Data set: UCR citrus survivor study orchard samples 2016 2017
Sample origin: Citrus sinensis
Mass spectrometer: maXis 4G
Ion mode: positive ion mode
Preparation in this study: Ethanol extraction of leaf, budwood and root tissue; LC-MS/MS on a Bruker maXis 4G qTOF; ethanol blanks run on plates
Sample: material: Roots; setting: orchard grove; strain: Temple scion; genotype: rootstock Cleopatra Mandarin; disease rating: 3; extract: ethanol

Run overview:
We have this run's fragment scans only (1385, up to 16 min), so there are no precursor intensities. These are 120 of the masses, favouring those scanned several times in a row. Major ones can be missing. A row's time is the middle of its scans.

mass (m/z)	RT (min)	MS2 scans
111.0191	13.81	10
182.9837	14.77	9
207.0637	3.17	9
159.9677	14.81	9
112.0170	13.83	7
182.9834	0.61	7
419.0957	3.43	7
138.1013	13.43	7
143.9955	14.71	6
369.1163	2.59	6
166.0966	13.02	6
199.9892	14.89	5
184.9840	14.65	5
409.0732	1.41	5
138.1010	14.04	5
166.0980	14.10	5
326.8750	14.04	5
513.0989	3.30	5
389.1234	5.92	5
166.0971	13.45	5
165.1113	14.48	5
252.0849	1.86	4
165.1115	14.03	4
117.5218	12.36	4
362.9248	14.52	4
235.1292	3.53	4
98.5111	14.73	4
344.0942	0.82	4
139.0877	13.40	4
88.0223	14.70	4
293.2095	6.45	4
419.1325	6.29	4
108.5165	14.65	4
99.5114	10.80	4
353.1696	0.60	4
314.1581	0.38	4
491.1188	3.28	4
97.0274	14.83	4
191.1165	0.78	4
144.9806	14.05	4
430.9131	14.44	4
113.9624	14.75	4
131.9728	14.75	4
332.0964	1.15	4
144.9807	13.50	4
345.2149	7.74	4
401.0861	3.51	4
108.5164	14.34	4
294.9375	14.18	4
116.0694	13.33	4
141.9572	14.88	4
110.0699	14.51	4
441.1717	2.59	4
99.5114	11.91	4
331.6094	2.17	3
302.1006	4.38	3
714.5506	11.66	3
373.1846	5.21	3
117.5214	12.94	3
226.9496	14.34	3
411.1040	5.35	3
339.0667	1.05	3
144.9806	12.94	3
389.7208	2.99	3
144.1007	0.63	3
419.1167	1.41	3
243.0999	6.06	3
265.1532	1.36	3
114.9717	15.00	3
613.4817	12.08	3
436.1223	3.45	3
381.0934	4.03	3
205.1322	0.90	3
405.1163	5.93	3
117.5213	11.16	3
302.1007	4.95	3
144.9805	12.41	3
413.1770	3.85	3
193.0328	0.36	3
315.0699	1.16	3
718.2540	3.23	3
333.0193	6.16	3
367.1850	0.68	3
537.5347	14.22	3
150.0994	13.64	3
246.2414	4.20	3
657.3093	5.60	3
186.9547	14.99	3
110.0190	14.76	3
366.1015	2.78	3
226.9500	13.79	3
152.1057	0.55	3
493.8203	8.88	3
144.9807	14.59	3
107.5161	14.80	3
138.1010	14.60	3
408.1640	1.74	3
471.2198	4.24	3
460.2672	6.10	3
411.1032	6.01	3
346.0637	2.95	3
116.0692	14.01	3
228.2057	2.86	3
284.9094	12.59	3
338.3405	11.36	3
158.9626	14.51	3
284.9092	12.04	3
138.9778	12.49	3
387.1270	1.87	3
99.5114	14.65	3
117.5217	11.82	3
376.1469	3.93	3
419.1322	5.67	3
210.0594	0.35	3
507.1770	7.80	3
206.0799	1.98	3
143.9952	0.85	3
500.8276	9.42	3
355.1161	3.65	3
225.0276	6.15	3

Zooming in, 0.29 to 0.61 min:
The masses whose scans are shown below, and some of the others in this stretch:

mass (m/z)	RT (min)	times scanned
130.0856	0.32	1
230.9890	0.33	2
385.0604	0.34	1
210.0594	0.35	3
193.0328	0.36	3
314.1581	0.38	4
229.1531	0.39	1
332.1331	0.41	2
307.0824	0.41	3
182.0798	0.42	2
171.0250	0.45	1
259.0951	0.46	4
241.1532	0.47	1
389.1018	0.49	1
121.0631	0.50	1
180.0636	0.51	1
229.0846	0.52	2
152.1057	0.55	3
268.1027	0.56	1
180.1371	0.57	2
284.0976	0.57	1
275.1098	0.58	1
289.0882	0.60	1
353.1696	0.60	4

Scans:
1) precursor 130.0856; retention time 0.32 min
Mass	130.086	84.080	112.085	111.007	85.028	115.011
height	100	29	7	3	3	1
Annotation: Ion C6H12NO2+, likely [M+H]+ of C6H11NO2; structure open. Class: Carboxylic acids and derivatives.
Peak assignments: 84.080 C5H10N+ (CH2O2 lost); 85.028 C4H5O2+ (C2H7N lost); 130.086 precursor

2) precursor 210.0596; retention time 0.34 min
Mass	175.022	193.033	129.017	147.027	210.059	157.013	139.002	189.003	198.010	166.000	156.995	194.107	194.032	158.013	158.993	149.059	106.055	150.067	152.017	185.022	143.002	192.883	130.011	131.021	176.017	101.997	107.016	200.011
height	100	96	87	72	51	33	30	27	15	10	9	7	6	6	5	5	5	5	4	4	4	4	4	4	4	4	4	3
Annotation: The ion is C6H12NO7+. A better scan would help confirm this.
Peak assignments: 129.017 C5H5O4+; 157.013 C6H5O5+ (2 H2O + NH3 lost); 175.022 C6H7O6+ (H2O + NH3 lost); 193.033 C6H9O7+ (NH3 lost); 210.059 precursor

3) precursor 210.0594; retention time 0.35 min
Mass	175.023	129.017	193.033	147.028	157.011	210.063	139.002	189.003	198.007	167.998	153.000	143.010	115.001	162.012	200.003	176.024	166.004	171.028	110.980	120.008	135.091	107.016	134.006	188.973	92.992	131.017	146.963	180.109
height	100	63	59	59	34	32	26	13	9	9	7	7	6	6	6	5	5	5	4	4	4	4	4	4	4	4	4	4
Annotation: [M+NH4]+ of C6H8O7, probably Citric acid, O=C(O)CC(O)(CC(=O)O)C(=O)O.
Peak assignments: 115.001 C4H3O4+; 129.017 C5H5O4+; 147.028 C5H7O5+ (CH5NO2 lost); 175.023 C6H7O6+ (H2O + NH3 lost); 193.033 C6H9O7+ (NH3 lost); 210.063 precursor
Ranked candidates for C6H8O7 [M+NH4]+: Citric acid, O=C(O)CC(O)(CC(=O)O)C(=O)O 0.78; Isocitric acid, O=C(O)CC(C(=O)O)C(O)C(=O)O 0.03; not listed 0.19

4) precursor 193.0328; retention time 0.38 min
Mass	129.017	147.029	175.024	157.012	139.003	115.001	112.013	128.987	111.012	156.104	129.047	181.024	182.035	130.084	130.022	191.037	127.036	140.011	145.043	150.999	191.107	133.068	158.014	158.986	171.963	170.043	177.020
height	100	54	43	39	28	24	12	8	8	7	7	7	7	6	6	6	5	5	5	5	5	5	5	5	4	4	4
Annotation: Comes out with scan 3, and together they fit one molecule, C6H8O7, as [M+NH4]+ there and [M+H]+ here. C6H8O7, [M+H]+: Citric acid or an isomer (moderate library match). C(C(=O)O)C(O)(CC(=O)O)C(=O)O.
Peak assignments: 129.017 C5H5O4+ (CH2O2 + H2O lost); 147.029 C5H7O5+ (CH2O2 lost); 157.012 C6H5O5+ (2 H2O lost); 175.024 C6H7O6+ (H2O lost)

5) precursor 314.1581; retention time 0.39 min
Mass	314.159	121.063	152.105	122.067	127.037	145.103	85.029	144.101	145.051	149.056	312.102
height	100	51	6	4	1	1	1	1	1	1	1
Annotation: The ion is C15H24NO6+.
Peak assignments: 121.063 C8H9O+; 314.159 precursor

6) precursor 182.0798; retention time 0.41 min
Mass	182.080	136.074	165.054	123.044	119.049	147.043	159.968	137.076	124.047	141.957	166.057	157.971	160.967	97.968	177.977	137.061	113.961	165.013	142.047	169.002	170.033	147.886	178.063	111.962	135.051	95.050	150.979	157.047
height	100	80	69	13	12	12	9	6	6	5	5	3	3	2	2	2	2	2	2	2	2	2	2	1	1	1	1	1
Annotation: [M+H]+ of C9H11NO3: Tyrosine, NC(Cc1ccc(O)cc1)C(=O)O.
Peak assignments: 119.049 C8H7O+ (CH5NO2 lost); 123.044 C7H7O2+ (C2H5NO lost); 136.074 C8H10NO+ tyrosine immonium; 147.043 C9H7O2+ (H2O + NH3 lost); 165.054 C9H9O3+ (NH3 lost); 182.080 precursor
Ranked candidates for C9H11NO3 [M+H]+: Tyrosine, NC(Cc1ccc(O)cc1)C(=O)O 0.92; not listed 0.08

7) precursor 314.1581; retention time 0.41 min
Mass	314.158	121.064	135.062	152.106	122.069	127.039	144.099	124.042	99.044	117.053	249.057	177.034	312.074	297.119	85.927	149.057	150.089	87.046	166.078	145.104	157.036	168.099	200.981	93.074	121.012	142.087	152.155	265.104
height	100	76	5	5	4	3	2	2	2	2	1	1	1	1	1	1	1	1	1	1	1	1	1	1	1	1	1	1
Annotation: The ion is C15H24NO6+.
Peak assignments: 121.064 C8H9O+; 152.106 C9H14NO+; 314.158 precursor

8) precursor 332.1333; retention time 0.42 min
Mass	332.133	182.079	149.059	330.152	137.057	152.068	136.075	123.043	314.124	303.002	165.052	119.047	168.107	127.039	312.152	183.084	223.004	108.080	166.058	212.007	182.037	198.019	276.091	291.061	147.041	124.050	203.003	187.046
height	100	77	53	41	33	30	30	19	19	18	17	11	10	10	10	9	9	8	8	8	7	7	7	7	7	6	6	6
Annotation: Best ion formula, uncertain: C14H22NO8+. A better scan would help confirm this.
Peak assignments: 108.080 C7H10N+; 123.043 C7H7O2+; 127.039 C6H7O3+; 136.075 C8H10NO+; 149.059 C9H9O2+; 182.079 C9H12NO3+; 187.046 C4H11O8+; 314.124 C14H20NO7+ (H2O lost); 332.133 precursor

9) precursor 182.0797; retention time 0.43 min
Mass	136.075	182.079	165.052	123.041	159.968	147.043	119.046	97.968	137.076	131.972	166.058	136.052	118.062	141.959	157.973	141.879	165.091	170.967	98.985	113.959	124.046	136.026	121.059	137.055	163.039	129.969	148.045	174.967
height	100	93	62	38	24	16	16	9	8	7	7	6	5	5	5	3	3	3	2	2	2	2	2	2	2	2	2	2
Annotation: Mass differences fit NH3 to 165.052, H2O + NH3 to 147.043.

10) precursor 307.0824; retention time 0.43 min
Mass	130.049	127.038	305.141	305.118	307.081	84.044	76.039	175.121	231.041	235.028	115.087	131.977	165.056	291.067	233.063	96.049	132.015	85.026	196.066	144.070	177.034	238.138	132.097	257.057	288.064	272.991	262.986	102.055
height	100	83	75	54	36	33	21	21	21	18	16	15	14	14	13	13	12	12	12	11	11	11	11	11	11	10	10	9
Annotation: By mass alone: 115.087 C5H11N2O+, 102.055 C4H8NO2+, 84.044 C4H6NO+, 76.039 C2H6NO2+. Often a marker: 84.044 (glutamate or glutamine fragment); isomers are possible.

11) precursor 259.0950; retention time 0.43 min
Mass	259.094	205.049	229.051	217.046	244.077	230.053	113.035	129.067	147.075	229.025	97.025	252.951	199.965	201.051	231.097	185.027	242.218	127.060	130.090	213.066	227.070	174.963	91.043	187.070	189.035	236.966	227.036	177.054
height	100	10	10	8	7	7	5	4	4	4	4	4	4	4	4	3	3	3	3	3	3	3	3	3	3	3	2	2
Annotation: The ion is C15H15O4+. A better scan would help confirm this.

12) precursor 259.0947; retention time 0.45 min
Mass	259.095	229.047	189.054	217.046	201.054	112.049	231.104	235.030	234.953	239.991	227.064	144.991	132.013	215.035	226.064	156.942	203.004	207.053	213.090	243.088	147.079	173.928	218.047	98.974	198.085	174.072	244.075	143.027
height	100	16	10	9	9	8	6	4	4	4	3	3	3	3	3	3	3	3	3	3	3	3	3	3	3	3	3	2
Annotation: The ion is C15H15O4+. A better scan would help confirm this.

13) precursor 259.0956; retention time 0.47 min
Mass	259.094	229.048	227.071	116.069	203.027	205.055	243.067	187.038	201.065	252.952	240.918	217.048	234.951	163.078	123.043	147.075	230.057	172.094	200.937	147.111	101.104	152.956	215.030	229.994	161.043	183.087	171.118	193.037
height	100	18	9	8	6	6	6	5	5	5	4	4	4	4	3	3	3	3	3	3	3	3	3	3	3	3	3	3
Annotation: Best ion formula, uncertain: C15H15O4+.

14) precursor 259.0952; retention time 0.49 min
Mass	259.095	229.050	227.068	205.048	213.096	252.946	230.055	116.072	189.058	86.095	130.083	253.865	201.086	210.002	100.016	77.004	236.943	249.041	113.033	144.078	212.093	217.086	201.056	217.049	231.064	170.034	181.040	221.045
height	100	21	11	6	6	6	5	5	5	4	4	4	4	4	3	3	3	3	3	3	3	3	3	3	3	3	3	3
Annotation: Mass differences fit C2H4 to 231.064, CH4O to 227.068, C2H2O to 217.086, C3H6 to 217.049. By mass alone: 86.095 C5H12N+. Often a marker: 86.095 (leucine or isoleucine immonium); isomers are possible.

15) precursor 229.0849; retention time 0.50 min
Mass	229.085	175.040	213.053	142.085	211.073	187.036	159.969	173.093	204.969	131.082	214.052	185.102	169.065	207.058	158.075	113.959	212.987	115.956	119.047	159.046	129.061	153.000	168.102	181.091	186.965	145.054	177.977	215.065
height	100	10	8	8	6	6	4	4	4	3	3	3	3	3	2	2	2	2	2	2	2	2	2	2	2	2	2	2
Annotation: Best ion formula, uncertain: C14H13O3+.

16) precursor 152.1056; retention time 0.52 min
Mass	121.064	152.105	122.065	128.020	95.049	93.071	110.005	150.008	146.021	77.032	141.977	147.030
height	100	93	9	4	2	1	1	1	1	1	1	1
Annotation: The ion is C9H14NO+.
Peak assignments: 121.064 C8H9O+ (CH5N lost); 152.105 precursor

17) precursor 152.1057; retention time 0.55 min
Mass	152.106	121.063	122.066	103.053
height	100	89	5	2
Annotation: The ion is C9H14NO+.
Peak assignments: 121.063 C8H9O+ (CH5N lost); 152.106 precursor

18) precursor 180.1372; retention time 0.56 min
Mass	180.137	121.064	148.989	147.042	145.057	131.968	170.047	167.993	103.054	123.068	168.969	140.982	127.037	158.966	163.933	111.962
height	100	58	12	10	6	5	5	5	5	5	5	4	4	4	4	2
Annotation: Best ion formula, uncertain: C11H18NO+.
Peak assignments: 103.054 C8H7+; 121.064 C8H9O+ (C3H9N lost); 180.137 precursor

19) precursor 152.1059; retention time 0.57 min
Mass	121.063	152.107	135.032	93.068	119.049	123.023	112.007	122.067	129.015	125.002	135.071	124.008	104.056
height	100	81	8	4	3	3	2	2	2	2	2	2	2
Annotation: The ion is C9H14NO+. A better scan would help confirm this.

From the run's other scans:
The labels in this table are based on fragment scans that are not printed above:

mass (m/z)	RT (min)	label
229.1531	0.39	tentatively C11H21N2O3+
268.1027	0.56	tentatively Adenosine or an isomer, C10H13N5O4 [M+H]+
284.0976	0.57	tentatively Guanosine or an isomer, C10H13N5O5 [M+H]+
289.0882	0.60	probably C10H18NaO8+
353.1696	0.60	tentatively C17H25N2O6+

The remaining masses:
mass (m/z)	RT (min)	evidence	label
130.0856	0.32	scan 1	probably C6H11NO2 [M+H]+
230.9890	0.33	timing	probably [M+K]+ of the molecule that gives 210.0594 (likely Citric acid)
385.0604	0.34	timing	probably [2M+H]+ of the molecule that gives 210.0594 (likely Citric acid)
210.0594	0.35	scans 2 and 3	likely Citric acid, C6H8O7 [M+NH4]+
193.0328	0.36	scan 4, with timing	probably [M+H]+ of the molecule that gives 210.0594 (likely Citric acid)
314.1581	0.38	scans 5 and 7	C15H24NO6+
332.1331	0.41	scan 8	tentatively C14H22NO8+
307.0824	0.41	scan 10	unknown
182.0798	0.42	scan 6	Tyrosine, C9H11NO3 [M+H]+
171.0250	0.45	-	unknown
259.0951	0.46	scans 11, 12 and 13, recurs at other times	probably C15H15O4+ (perhaps background, or a peak's tail)
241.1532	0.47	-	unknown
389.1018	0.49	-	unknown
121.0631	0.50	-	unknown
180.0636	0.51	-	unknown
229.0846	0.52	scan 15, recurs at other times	tentatively C14H13O3+ (perhaps background, or a peak's tail)
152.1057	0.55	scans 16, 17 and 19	C9H14NO+
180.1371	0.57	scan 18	tentatively C11H18NO+
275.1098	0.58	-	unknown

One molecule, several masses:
- At 0.35 min, 4 masses probably come from one molecule, likely Citric acid (C6H8O7): 210.0594 [M+NH4]+, 193.0328 [M+H]+, 230.9890 [M+K]+ and 385.0604 [2M+H]+.